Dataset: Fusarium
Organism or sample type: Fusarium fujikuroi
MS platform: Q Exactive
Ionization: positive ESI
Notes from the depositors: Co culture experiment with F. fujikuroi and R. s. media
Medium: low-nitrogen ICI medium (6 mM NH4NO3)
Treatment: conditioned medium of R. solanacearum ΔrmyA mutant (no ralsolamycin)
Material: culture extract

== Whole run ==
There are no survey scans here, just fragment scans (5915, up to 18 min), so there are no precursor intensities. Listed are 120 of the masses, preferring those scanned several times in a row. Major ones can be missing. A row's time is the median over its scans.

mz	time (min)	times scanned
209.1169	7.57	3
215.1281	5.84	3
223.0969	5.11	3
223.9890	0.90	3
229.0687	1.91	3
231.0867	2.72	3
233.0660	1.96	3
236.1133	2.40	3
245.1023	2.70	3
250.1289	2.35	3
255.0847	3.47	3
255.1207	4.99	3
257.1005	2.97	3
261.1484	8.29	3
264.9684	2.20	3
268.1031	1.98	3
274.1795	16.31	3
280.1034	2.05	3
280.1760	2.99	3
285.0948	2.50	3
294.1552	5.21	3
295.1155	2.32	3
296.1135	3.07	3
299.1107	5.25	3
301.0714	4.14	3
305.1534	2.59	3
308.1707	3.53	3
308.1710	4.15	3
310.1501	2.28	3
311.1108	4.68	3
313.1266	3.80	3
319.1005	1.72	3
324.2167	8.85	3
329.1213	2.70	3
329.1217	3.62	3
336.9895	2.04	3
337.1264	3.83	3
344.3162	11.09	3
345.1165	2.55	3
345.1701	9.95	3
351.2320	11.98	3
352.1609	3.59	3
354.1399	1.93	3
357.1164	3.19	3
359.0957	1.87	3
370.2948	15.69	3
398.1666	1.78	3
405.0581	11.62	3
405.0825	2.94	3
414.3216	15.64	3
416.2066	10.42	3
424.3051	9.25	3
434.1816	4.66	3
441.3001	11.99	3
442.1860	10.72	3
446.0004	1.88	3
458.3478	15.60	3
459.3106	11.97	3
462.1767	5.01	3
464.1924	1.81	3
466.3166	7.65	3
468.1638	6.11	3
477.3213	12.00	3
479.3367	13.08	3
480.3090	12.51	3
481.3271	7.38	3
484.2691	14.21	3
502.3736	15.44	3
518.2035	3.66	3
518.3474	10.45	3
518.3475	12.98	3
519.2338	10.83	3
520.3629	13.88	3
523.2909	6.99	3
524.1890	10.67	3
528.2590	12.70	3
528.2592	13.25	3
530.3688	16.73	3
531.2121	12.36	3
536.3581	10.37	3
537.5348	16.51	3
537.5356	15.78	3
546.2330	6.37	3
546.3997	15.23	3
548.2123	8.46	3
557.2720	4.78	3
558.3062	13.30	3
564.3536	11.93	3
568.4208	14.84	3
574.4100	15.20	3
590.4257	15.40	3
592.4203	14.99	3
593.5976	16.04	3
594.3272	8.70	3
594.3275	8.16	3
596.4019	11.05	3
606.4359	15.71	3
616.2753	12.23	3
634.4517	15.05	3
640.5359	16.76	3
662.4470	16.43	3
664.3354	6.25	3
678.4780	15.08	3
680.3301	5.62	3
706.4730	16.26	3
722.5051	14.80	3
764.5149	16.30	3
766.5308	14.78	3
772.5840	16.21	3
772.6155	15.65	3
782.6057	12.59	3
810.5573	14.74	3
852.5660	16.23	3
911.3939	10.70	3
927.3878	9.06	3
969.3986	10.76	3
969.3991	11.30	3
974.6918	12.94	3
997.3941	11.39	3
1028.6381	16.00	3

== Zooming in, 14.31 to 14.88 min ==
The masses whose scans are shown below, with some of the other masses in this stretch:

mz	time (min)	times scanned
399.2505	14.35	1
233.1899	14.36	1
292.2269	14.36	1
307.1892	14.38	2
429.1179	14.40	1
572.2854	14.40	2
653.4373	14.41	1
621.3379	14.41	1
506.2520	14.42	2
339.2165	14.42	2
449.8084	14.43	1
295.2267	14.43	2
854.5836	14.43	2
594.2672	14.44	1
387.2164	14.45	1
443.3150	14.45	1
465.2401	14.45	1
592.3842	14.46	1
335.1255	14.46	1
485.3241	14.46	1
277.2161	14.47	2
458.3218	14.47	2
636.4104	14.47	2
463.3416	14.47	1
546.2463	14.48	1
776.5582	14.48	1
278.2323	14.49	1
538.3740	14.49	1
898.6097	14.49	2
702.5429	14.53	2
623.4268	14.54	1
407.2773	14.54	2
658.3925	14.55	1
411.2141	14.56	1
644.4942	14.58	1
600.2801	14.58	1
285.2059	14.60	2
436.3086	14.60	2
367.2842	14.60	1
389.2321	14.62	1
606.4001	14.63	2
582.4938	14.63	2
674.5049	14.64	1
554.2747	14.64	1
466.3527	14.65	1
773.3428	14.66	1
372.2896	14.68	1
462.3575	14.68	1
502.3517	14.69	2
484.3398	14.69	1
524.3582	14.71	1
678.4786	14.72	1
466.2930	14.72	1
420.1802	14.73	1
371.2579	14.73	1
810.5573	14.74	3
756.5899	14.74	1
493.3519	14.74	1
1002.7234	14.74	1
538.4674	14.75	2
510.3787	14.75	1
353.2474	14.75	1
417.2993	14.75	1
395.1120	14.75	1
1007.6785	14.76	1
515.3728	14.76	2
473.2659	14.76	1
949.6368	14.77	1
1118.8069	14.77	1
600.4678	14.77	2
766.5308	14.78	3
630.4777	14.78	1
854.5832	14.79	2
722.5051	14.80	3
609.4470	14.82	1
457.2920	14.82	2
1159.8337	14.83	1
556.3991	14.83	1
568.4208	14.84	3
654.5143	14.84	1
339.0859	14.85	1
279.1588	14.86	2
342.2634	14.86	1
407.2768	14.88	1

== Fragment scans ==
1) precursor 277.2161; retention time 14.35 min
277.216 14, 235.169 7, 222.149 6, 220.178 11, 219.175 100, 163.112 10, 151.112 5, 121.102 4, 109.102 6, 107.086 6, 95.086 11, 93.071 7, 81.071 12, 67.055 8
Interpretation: The ion is C18H29O2+. (p = 1.00).
Peak formulas, by exact mass: 277.216 C18H29O2+ (precursor) | 235.169 C15H23O2+ loss of C3H6 | 219.175 C15H23O+ loss of C3H6O | 163.112 C11H15O+ | 151.112 C10H15O+ | 121.102 C9H13+ | 109.102 C8H13+ | 107.086 C8H11+ | 95.086 C7H11+ | 93.071 C7H9+ | 81.071 C6H9+ | 67.055 C5H7+

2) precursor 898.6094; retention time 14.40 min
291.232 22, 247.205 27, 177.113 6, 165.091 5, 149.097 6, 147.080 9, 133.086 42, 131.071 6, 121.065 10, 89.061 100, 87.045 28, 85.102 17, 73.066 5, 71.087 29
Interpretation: Tentatively CCCCCCCCCc1ccc(OCCOCCOCCOCCOCCOCCOCCOCCOCCOCCOCCOCCOCCOCCOCCO)cc1 or a related isomer (C45H84O16, [M+NH4]+). (p = 0.52).
Possible structures for C45H84O16 [M+NH4]+ (probability): CCCCCCCCCc1ccc(OCCOCCOCCOCCOCCOCCOCCOCCOCCOCCOCCOCCOCCOCCOCCO)cc1 0.39 | CCC(C)CCC(CC)c1ccc(OCCOCCOCCOCCOCCOCCOCCOCCOCCOCCOCCOCCOCCOCCOCCO)cc1 0.04 | other 0.57
Peak formulas, by exact mass: 291.232 C19H31O2+ | 177.113 C8H17O4+ | 165.091 C10H13O2+ | 149.097 C10H13O+ | 147.080 C10H11O+ | 133.086 C6H13O3+ | 131.071 C6H11O3+ | 121.065 C8H9O+ | 89.061 C4H9O2+ | 87.045 C4H7O2+ | 85.102 C6H13+ | 73.066 C4H9O+ | 71.087 C5H11+

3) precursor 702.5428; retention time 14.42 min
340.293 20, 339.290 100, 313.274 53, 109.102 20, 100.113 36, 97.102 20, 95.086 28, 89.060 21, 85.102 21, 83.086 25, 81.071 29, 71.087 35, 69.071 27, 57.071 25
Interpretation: The ion is C39H77NO7P+. (p = 1.00). Class: Glycerophospholipids.
Peak formulas, by exact mass: 339.290 C21H39O3+ | 313.274 C19H37O3+ | 109.102 C8H13+ | 100.113 C6H14N+ | 97.102 C7H13+ | 95.086 C7H11+ | 85.102 C6H13+ | 83.086 C6H11+ | 81.071 C6H9+ | 71.087 C5H11+ | 69.071 C5H9+ | 57.071 C4H9+

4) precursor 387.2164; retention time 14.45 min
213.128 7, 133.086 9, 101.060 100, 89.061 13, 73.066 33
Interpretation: Ion C23H31O5+, likely [M+H]+ of C23H30O5; structure open. (p = 0.90).
Peak formulas, by exact mass: 213.128 C15H17O+ | 101.060 C5H9O2+ | 73.066 C4H9O+

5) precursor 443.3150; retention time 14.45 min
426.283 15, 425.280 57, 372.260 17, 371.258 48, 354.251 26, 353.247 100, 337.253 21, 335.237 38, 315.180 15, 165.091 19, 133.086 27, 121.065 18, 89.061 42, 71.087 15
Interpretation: The ion is C28H43O4+. (p = 0.94). Class: Steroids and steroid derivatives.
Peak formulas, by exact mass: 371.258 C24H35O3+ loss of C4H8O | 353.247 C24H33O2+ loss of C4H10O2 | 337.253 C24H33O+ | 165.091 C10H13O2+ | 121.065 C8H9O+ | 71.087 C5H11+

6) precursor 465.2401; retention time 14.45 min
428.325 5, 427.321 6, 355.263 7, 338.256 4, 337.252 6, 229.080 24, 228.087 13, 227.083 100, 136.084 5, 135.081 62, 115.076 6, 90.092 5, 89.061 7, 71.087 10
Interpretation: Tentatively CCCCOCC(O)COc1ccc(C(C)(C)c2ccc(OCC(O)CCl)c(C)c2)cc1 or a related isomer (C26H37ClO5, [M+H]+). (p = 0.51). Class: Benzene and substituted derivatives.
Peak formulas, by exact mass: 355.263 C24H35O2+ | 337.252 C24H33O+ | 227.083 C12H16ClO2+ | 135.081 C9H11O+ | 115.076 C6H11O2+ | 71.087 C5H11+

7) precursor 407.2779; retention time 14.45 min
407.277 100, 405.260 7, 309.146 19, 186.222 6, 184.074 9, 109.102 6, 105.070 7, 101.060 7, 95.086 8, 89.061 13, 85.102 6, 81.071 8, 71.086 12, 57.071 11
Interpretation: Fragments with one fitting formula: 109.102 C8H13+, 105.070 C8H9+, 101.060 C5H9O2+, 95.086 C7H11+, 89.061 C4H9O2+, 85.102 C6H13+, 81.071 C6H9+, 71.086 C5H11+. Commonly read as 89.061 (polyethylene glycol unit), though other structures fit.

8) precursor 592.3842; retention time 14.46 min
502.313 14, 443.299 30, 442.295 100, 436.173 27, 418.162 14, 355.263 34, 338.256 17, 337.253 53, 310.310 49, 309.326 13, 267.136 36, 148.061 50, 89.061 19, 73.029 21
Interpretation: Ion C33H54NO8+, likely [M+H]+ of C33H53NO8; structure open. (p = 0.79).
Peak formulas, by exact mass: 442.295 C27H40NO4+ | 355.263 C24H35O2+ | 337.253 C24H33O+ | 148.061 C5H10NO4+ | 73.029 C3H5O2+

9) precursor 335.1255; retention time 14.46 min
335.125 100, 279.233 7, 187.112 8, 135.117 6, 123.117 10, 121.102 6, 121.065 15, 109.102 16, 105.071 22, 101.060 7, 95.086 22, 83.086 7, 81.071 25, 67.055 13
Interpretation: Likely Benzyl butyl phthalate, CCCCOC(=O)c1ccccc1C(=O)OCc1ccccc1 or a close isomer (C19H20O4, [M+Na]+). (p = 0.77). Class: Benzene and substituted derivatives. Another ion of the same compound would help confirm this.
Peak formulas, by exact mass: 335.125 C19H20NaO4+ (precursor) | 187.112 C13H15O+ | 135.117 C10H15+ | 123.117 C9H15+ | 121.102 C9H13+ | 121.065 C8H9O+ | 109.102 C8H13+ | 105.071 C8H9+ | 101.060 C5H9O2+ | 95.086 C7H11+ | 83.086 C6H11+ | 81.071 C6H9+ | 67.055 C5H7+

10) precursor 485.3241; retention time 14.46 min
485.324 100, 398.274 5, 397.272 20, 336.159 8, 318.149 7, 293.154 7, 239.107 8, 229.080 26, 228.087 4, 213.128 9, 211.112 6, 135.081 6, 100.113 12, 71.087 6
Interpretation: Fragments with one fitting formula: 135.081 C9H11O+, 100.113 C6H14N+.

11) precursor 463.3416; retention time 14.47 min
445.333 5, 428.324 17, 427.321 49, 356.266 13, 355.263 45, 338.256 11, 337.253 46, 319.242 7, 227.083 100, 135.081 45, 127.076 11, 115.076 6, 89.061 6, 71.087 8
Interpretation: Ion C28H47O5+, likely [M+H]+ of C28H46O5; structure open.

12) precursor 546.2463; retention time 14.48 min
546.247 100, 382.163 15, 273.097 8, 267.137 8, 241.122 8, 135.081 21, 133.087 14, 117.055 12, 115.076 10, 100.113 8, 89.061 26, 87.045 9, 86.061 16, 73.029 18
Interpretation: Fragments with one fitting formula: 135.081 C9H11O+, 133.087 C6H13O3+, 117.055 C5H9O3+, 115.076 C6H11O2+, 100.113 C6H14N+, 89.061 C4H9O2+, 87.045 C4H7O2+, 86.061 C4H8NO+. Commonly read as 133.087 (polyethylene glycol unit), 89.061 (polyethylene glycol unit), though other structures fit.

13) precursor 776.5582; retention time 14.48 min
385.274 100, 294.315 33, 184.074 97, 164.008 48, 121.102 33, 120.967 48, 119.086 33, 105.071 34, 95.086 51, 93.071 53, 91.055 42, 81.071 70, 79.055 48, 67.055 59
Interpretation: The ion is C45H79NO7P+. (p = 1.00). Class: Glycerophospholipids.
Peak formulas, by exact mass: 294.315 C20H40N+ | 184.074 C5H15NO4P+ | 121.102 C9H13+ | 119.086 C9H11+ | 105.071 C8H9+ | 95.086 C7H11+ | 93.071 C7H9+ | 91.055 C7H7+ | 81.071 C6H9+ | 79.055 C6H7+ | 67.055 C5H7+

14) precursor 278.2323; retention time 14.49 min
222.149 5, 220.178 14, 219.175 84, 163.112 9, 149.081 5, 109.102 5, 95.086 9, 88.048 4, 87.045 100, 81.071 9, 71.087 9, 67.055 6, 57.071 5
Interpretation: Best ion formula, uncertain: C14H32NO4+. Another ion of the same compound would help confirm this. (p = 0.84).
Peak formulas, by exact mass: 149.081 C6H13O4+ | 109.102 C8H13+ | 95.086 C7H11+ | 87.045 C4H7O2+ | 81.071 C6H9+ | 71.087 C5H11+ | 67.055 C5H7+ | 57.071 C4H9+

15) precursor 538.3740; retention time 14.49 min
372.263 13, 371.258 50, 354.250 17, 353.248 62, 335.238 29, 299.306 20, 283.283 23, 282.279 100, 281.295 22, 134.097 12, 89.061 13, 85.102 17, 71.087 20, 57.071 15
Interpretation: Ion C30H52NO7+, likely [M+NH4]+ of C30H48O7; structure open.

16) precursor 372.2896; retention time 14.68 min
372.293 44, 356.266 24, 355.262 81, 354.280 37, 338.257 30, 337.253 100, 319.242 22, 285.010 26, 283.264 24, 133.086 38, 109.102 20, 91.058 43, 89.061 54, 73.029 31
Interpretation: The ion is C24H38NO2+. (p = 0.97).
Peak formulas, by exact mass: 372.293 C24H38NO2+ (precursor) | 354.280 C24H36NO+ loss of H2O | 337.253 C24H33O+ loss of H2O + NH3 | 319.242 C24H31+ loss of 2 H2O + NH3 | 283.264 C18H35O2+ loss of C6H3N | 109.102 C8H13+ | 73.029 C3H5O2+

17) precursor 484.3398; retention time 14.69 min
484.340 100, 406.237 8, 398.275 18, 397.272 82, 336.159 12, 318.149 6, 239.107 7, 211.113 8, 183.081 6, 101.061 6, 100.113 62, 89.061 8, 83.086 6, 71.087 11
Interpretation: Formula candidates: C23H51NO7P+, score 0.65. The first would be C23H50NO7P as [M+H]+. If C23H51NO7P+: fragments: 397.272 C19H42O6P+, 211.113 C15H15O+, 183.081 C13H11O+, 101.061 C5H9O2+, 100.113 C6H14N+, 89.061 C4H9O2+, 83.086 C6H11+, 71.087 C5H11+.

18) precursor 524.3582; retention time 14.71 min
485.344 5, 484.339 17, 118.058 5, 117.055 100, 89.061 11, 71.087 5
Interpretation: Formula candidates: C29H50NO7+, score 0.67. The first would be C29H49NO7 as [M+H]+. If C29H50NO7+: fragment formulas: 117.055 C5H9O3+, 71.087 C5H11+.

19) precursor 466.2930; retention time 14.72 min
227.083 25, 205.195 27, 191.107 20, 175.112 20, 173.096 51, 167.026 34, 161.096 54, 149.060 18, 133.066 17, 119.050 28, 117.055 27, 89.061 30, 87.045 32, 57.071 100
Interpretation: Best ion formula, uncertain: C22H45NO7P+. This spectrum alone may not be enough to confirm it. (p = 0.54).
Peak formulas, by exact mass: 227.083 C11H16O3P+ | 205.195 C15H25+ | 191.107 C12H15O2+ | 175.112 C12H15O+ | 173.096 C12H13O+ | 161.096 C11H13O+ | 149.060 C9H9O2+ | 133.066 C9H9O+ | 119.050 C8H7O+ | 117.055 C5H9O3+ | 89.061 C4H9O2+ | 87.045 C4H7O2+ | 57.071 C4H9+

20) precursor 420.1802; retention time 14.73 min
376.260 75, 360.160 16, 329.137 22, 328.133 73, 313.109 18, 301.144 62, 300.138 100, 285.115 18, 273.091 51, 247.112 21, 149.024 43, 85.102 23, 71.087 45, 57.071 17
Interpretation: Ion C25H26NO5+, likely [M+H]+ of C25H25NO5; structure open. (p = 0.90).
Peak formulas, by exact mass: 360.160 C23H22NO3+ loss of C2H4O2 | 328.133 C22H18NO2+ loss of C3H8O3 | 313.109 C18H17O5+ | 301.144 C18H21O4+ | 300.138 C21H18NO+ | 285.115 C20H15NO+• | 273.091 C19H13O2+ | 247.112 C18H15O+ | 149.024 C8H5O3+ | 85.102 C6H13+ | 71.087 C5H11+ | 57.071 C4H9+

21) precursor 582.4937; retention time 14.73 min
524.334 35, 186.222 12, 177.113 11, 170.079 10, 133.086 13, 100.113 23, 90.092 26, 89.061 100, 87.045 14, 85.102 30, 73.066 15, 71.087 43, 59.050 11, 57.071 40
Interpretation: Best ion formula, uncertain: C31H68NO8+. (p = 0.83). Class: Organooxygen compounds.
Peak formulas, by exact mass: 186.222 C12H28N+ | 87.045 C4H7O2+ | 85.102 C6H13+ | 73.066 C4H9O+ | 71.087 C5H11+ | 59.050 C3H7O+ | 57.071 C4H9+

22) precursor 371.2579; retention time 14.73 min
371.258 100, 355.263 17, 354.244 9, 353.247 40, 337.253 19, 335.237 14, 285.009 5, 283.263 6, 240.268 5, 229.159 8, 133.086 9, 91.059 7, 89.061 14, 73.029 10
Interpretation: The ion is C24H35O3+. (p = 1.00). Class: Steroids and steroid derivatives. May be an in-source fragment.
Peak formulas, by exact mass: 371.258 C24H35O3+ (precursor) | 353.247 C24H33O2+ loss of H2O | 335.237 C24H31O+ loss of 2 H2O | 229.159 C16H21O+ | 73.029 C3H5O2+

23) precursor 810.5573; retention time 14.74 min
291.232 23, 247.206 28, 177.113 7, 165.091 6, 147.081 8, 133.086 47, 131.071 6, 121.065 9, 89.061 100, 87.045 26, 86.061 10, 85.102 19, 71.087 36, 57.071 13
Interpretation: Tentatively CCCCCCCCCc1ccc(OCCOCCOCCOCCOCCOCCOCCOCCOCCOCCOCCOCCOCCO)cc1 or a related isomer (C41H76O14, [M+NH4]+). (p = 0.52).
Possible structures for C41H76O14 [M+NH4]+ (probability): CCCCCCCCCc1ccc(OCCOCCOCCOCCOCCOCCOCCOCCOCCOCCOCCOCCOCCO)cc1 0.23 | CCCCCCC(C)(C)c1ccc(OCCOCCOCCOCCOCCOCCOCCOCCOCCOCCOCCOCCOCCO)cc1 0.05 | CCC(C)CCC(CC)c1ccc(OCCOCCOCCOCCOCCOCCOCCOCCOCCOCCOCCOCCOCCO)cc1 0.05 | CCCCCC(C)(CC)c1ccc(OCCOCCOCCOCCOCCOCCOCCOCCOCCOCCOCCOCCOCCO)cc1 0.03 | other 0.64
Peak formulas, by exact mass: 291.232 C19H31O2+ | 247.206 C17H27O+ | 177.113 C8H17O4+ | 165.091 C10H13O2+ | 147.081 C10H11O+ | 133.086 C6H13O3+ | 131.071 C6H11O3+ | 121.065 C8H9O+ | 89.061 C4H9O2+ | 87.045 C4H7O2+ | 85.102 C6H13+ | 71.087 C5H11+ | 57.071 C4H9+

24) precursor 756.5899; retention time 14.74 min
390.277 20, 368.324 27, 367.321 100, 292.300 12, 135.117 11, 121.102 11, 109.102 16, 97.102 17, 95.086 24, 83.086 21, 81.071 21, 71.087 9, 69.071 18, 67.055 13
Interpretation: Ion C43H83NO7P+, likely [M+H]+ of C43H82NO7P; structure open. (p = 0.98). Class: Glycerophospholipids.
Peak formulas, by exact mass: 390.277 C20H41NO4P+ | 367.321 C23H43O3+ | 135.117 C10H15+ | 121.102 C9H13+ | 109.102 C8H13+ | 97.102 C7H13+ | 95.086 C7H11+ | 83.086 C6H11+ | 81.071 C6H9+ | 71.087 C5H11+ | 69.071 C5H9+ | 67.055 C5H7+

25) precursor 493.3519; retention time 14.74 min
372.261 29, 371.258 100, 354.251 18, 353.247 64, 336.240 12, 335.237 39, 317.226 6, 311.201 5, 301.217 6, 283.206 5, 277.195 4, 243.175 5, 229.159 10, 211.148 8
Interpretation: Ion C29H49O6+, likely [M+H]+ of C29H48O6; structure open. Some main peaks are unassigned, so the spectrum may be mixed.

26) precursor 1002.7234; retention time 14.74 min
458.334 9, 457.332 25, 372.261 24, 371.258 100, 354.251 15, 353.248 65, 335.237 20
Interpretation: Comes out with scan 25, and together they fit one molecule, C29H48O6, as [M+H]+ there and [2M+NH4]+ here. So this ion is probably C58H100NO12+.
Peak formulas, by exact mass: 457.332 C29H45O4+ | 371.258 C24H35O3+ | 353.248 C24H33O2+ | 335.237 C24H31O+

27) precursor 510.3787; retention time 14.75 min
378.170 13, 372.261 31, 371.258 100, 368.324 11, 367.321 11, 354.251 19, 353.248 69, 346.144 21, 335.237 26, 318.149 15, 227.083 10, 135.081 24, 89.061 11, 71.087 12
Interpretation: Comes out with scan 25, and together they fit one molecule, C29H48O6, as [M+H]+ there and [M+NH4]+ here. So this ion is probably C29H52NO6+.

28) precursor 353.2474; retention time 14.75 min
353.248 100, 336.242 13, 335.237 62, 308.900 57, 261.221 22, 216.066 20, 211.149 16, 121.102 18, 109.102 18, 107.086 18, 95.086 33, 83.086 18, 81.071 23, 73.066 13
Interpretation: Best ion formula, uncertain: C24H33O2+. May be an in-source fragment. (p = 0.67).
Peak formulas, by exact mass: 353.248 C24H33O2+ (precursor) | 335.237 C24H31O+ loss of H2O | 261.221 C18H29O+ loss of C6H4O | 211.149 C16H19+ | 121.102 C9H13+ | 109.102 C8H13+ | 107.086 C8H11+ | 95.086 C7H11+ | 83.086 C6H11+ | 81.071 C6H9+ | 73.066 C4H9O+

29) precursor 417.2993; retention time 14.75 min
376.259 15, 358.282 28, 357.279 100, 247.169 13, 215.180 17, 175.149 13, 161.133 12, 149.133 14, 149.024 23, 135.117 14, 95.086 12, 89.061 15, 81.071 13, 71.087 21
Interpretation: Best ion formula, uncertain: C26H41O4+. (p = 0.79). Class: Steroids and steroid derivatives.
Peak formulas, by exact mass: 357.279 C24H37O2+ loss of C2H4O2 | 247.169 C16H23O2+ | 215.180 C16H23+ | 175.149 C13H19+ | 161.133 C12H17+ | 149.133 C11H17+ | 149.024 C8H5O3+ | 135.117 C10H15+ | 95.086 C7H11+ | 81.071 C6H9+ | 71.087 C5H11+

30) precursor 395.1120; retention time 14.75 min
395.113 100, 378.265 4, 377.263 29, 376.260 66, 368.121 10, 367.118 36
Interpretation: Best ion formula, uncertain: C22H19O7+.

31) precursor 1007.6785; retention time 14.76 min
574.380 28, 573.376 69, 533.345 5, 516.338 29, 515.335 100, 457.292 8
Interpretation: Appears at about the same time as scan 25, and together they fit one molecule, C29H48O6, as [M+H]+ there and [2M+Na]+ here. That would make the ion C58H96NaO12+.
Peak formulas, by exact mass: 573.376 C32H54NaO7+ | 457.292 C35H37+

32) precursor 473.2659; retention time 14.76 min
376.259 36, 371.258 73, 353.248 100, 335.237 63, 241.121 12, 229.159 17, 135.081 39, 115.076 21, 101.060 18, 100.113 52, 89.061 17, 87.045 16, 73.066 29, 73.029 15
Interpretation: Fragments with one fitting formula: 135.081 C9H11O+, 115.076 C6H11O2+, 101.060 C5H9O2+, 100.113 C6H14N+, 89.061 C4H9O2+, 87.045 C4H7O2+, 73.066 C4H9O+. Commonly read as 89.061 (polyethylene glycol unit), though other structures fit.

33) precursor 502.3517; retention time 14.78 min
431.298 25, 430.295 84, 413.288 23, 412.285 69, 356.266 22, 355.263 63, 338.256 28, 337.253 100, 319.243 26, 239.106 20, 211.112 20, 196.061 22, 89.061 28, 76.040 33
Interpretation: The ion is C30H48NO5+. (p = 0.91).
Peak formulas, by exact mass: 430.295 C26H40NO4+ loss of C4H8O | 412.285 C26H38NO3+ loss of C4H10O2 | 355.263 C24H35O2+ | 337.253 C24H33O+ | 239.106 C16H15O2+ | 211.112 C15H15O+ | 196.061 C9H10NO4+ | 76.040 C2H6NO2+

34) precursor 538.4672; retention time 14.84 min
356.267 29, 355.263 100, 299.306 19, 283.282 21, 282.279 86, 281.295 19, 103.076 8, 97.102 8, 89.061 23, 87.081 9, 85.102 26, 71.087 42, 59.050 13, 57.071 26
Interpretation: The ion is C29H64NO7+.

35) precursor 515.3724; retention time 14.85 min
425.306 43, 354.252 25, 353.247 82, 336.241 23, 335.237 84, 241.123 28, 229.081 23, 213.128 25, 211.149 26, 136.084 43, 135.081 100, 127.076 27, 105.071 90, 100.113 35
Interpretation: The ion is C32H51O5+. Another ion of the same compound would help confirm this. (p = 0.90).
Peak formulas, by exact mass: 425.306 C28H41O3+ loss of C4H10O2 | 353.247 C24H33O2+ | 241.123 C16H17O2+ | 213.128 C15H17O+ | 211.149 C16H19+ | 135.081 C9H11O+ | 127.076 C7H11O2+ | 105.071 C8H9+

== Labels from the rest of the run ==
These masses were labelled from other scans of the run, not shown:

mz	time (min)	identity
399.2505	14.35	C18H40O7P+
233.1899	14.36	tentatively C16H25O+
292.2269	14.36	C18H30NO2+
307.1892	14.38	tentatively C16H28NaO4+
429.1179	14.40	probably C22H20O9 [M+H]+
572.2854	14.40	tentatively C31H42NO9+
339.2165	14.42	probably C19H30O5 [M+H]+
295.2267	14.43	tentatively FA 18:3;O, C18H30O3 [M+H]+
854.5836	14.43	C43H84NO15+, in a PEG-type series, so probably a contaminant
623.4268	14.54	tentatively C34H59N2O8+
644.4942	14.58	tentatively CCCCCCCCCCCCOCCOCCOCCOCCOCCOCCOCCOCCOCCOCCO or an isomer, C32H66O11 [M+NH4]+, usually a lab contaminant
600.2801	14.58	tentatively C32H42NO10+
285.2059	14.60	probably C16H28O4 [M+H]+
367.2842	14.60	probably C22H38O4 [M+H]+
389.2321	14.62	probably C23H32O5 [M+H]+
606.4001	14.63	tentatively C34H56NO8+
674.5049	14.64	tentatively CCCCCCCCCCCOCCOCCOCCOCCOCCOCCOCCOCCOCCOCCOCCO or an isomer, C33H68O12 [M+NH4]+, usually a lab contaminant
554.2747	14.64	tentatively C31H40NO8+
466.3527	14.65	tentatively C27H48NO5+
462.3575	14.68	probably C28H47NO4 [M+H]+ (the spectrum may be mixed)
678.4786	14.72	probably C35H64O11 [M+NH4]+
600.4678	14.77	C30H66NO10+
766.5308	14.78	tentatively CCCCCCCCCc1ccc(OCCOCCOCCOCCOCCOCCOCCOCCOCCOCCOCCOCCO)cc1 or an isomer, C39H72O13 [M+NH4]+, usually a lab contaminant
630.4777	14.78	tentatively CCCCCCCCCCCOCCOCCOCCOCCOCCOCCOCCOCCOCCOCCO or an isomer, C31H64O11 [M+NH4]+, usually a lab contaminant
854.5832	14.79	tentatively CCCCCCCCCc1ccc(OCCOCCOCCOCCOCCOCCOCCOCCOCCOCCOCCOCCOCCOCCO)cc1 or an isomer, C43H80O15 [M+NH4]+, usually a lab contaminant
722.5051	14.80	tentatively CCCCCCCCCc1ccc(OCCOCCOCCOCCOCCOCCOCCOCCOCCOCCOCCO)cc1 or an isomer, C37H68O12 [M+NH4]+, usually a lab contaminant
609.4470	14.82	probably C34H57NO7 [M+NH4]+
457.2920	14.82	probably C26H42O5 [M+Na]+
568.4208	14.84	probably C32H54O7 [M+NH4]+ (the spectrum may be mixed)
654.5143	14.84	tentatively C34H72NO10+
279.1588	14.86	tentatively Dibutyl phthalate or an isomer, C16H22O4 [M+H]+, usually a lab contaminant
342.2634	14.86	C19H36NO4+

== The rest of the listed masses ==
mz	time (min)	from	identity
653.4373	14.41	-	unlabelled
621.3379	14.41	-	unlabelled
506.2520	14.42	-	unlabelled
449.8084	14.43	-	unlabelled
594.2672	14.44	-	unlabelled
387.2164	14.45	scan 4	probably C23H30O5 [M+H]+
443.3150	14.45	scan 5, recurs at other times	C28H43O4+ (perhaps background, or a peak's tail)
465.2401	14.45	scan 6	tentatively CCCCOCC(O)COc1ccc(C(C)(C)c2ccc(OCC(O)CCl)c(C)c2)cc1 or an isomer, C26H37ClO5 [M+H]+
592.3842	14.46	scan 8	probably C33H53NO8 [M+H]+
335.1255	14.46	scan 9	likely Benzyl butyl phthalate or an isomer, C19H20O4 [M+Na]+, usually a lab contaminant
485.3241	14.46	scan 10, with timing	probably [M+Na]+ of the molecule that gives 463.3416 (C28H46O5)
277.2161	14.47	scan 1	C18H29O2+
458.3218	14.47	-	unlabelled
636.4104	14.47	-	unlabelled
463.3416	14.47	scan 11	probably C28H46O5 [M+H]+
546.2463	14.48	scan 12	unlabelled
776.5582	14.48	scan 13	C45H79NO7P+
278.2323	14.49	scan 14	tentatively C14H32NO4+
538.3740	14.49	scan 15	probably C30H48O7 [M+NH4]+
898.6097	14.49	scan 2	tentatively CCCCCCCCCc1ccc(OCCOCCOCCOCCOCCOCCOCCOCCOCCOCCOCCOCCOCCOCCOCCO)cc1 or an isomer, C45H84O16 [M+NH4]+, usually a lab contaminant
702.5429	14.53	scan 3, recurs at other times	C39H77NO7P+ (perhaps background, or a peak's tail)
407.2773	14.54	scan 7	unlabelled
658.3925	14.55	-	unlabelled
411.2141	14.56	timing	probably [M+Na]+ of the molecule that gives 389.2321 (C23H32O5)
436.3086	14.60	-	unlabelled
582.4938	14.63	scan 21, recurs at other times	tentatively C31H68NO8+ (perhaps background, or a peak's tail)
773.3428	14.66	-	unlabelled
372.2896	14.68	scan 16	C24H38NO2+
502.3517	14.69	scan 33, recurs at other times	C30H48NO5+ (perhaps background, or a peak's tail)
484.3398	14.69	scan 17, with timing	probably [M+Na]+ of the molecule that gives 462.3575 (C28H47NO4)
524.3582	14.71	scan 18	unlabelled
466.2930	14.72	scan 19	tentatively C22H45NO7P+
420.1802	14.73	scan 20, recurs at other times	probably C25H25NO5 [M+H]+ (perhaps background, or a peak's tail)
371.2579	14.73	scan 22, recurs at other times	C24H35O3+ (perhaps background, or a peak's tail)
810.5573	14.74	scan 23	tentatively CCCCCCCCCc1ccc(OCCOCCOCCOCCOCCOCCOCCOCCOCCOCCOCCOCCOCCO)cc1 or an isomer, C41H76O14 [M+NH4]+, usually a lab contaminant
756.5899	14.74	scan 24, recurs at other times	probably C43H82NO7P [M+H]+ (perhaps background, or a peak's tail)
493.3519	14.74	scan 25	probably C29H48O6 [M+H]+ (the spectrum may be mixed)
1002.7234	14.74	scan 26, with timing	probably [2M+NH4]+ of the molecule that gives 493.3519 (C29H48O6)
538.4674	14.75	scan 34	probably C29H64NO7+
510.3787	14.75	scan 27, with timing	probably [M+NH4]+ of the molecule that gives 493.3519 (C29H48O6)
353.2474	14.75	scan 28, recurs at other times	tentatively C24H33O2+ (perhaps background, or a peak's tail)
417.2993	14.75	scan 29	tentatively C26H41O4+
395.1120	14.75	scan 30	tentatively C22H19O7+
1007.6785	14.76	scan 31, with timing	probably [2M+Na]+ of the molecule that gives 493.3519 (C29H48O6)
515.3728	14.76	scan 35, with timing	probably [M+H-2H2O]+ of the molecule that gives 568.4208 (C32H54O7)
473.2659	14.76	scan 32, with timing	probably [M+K]+ of the molecule that gives 457.2920 (C26H42O5)
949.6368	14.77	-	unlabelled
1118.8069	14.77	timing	probably [2M+NH4]+ of the molecule that gives 568.4208 (C32H54O7)
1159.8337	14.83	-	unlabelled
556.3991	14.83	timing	probably [M+H-2H2O]+ of the molecule that gives 609.4470 (C34H57NO7)
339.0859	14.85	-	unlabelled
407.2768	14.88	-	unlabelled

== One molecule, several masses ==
- At 14.47 min, 2 masses probably come from one molecule, C28H46O5: 463.3416 [M+H]+ and 485.3241 [M+Na]+.
- At 14.62 min, 2 masses probably come from one molecule, C23H32O5: 389.2321 [M+H]+ and 411.2141 [M+Na]+.
- At 14.68 min, 2 masses probably come from one molecule, C28H47NO4: 462.3575 [M+H]+ and 484.3398 [M+Na]+.
- At 14.74 min, 4 masses probably come from one molecule, C29H48O6: 493.3519 [M+H]+, 510.3787 [M+NH4]+, 1007.6785 [2M+Na]+ and 1002.7234 [2M+NH4]+.
- At 14.82 min, 2 masses probably come from one molecule, C34H57NO7: 609.4470 [M+NH4]+ and 556.3991 [M+H-2H2O]+.
- At 14.82 min, 2 masses probably come from one molecule, C26H42O5: 457.2920 [M+Na]+ and 473.2659 [M+K]+.
- At 14.84 min, 3 masses probably come from one molecule, C32H54O7: 568.4208 [M+NH4]+, 515.3728 [M+H-2H2O]+ and 1118.8069 [2M+NH4]+.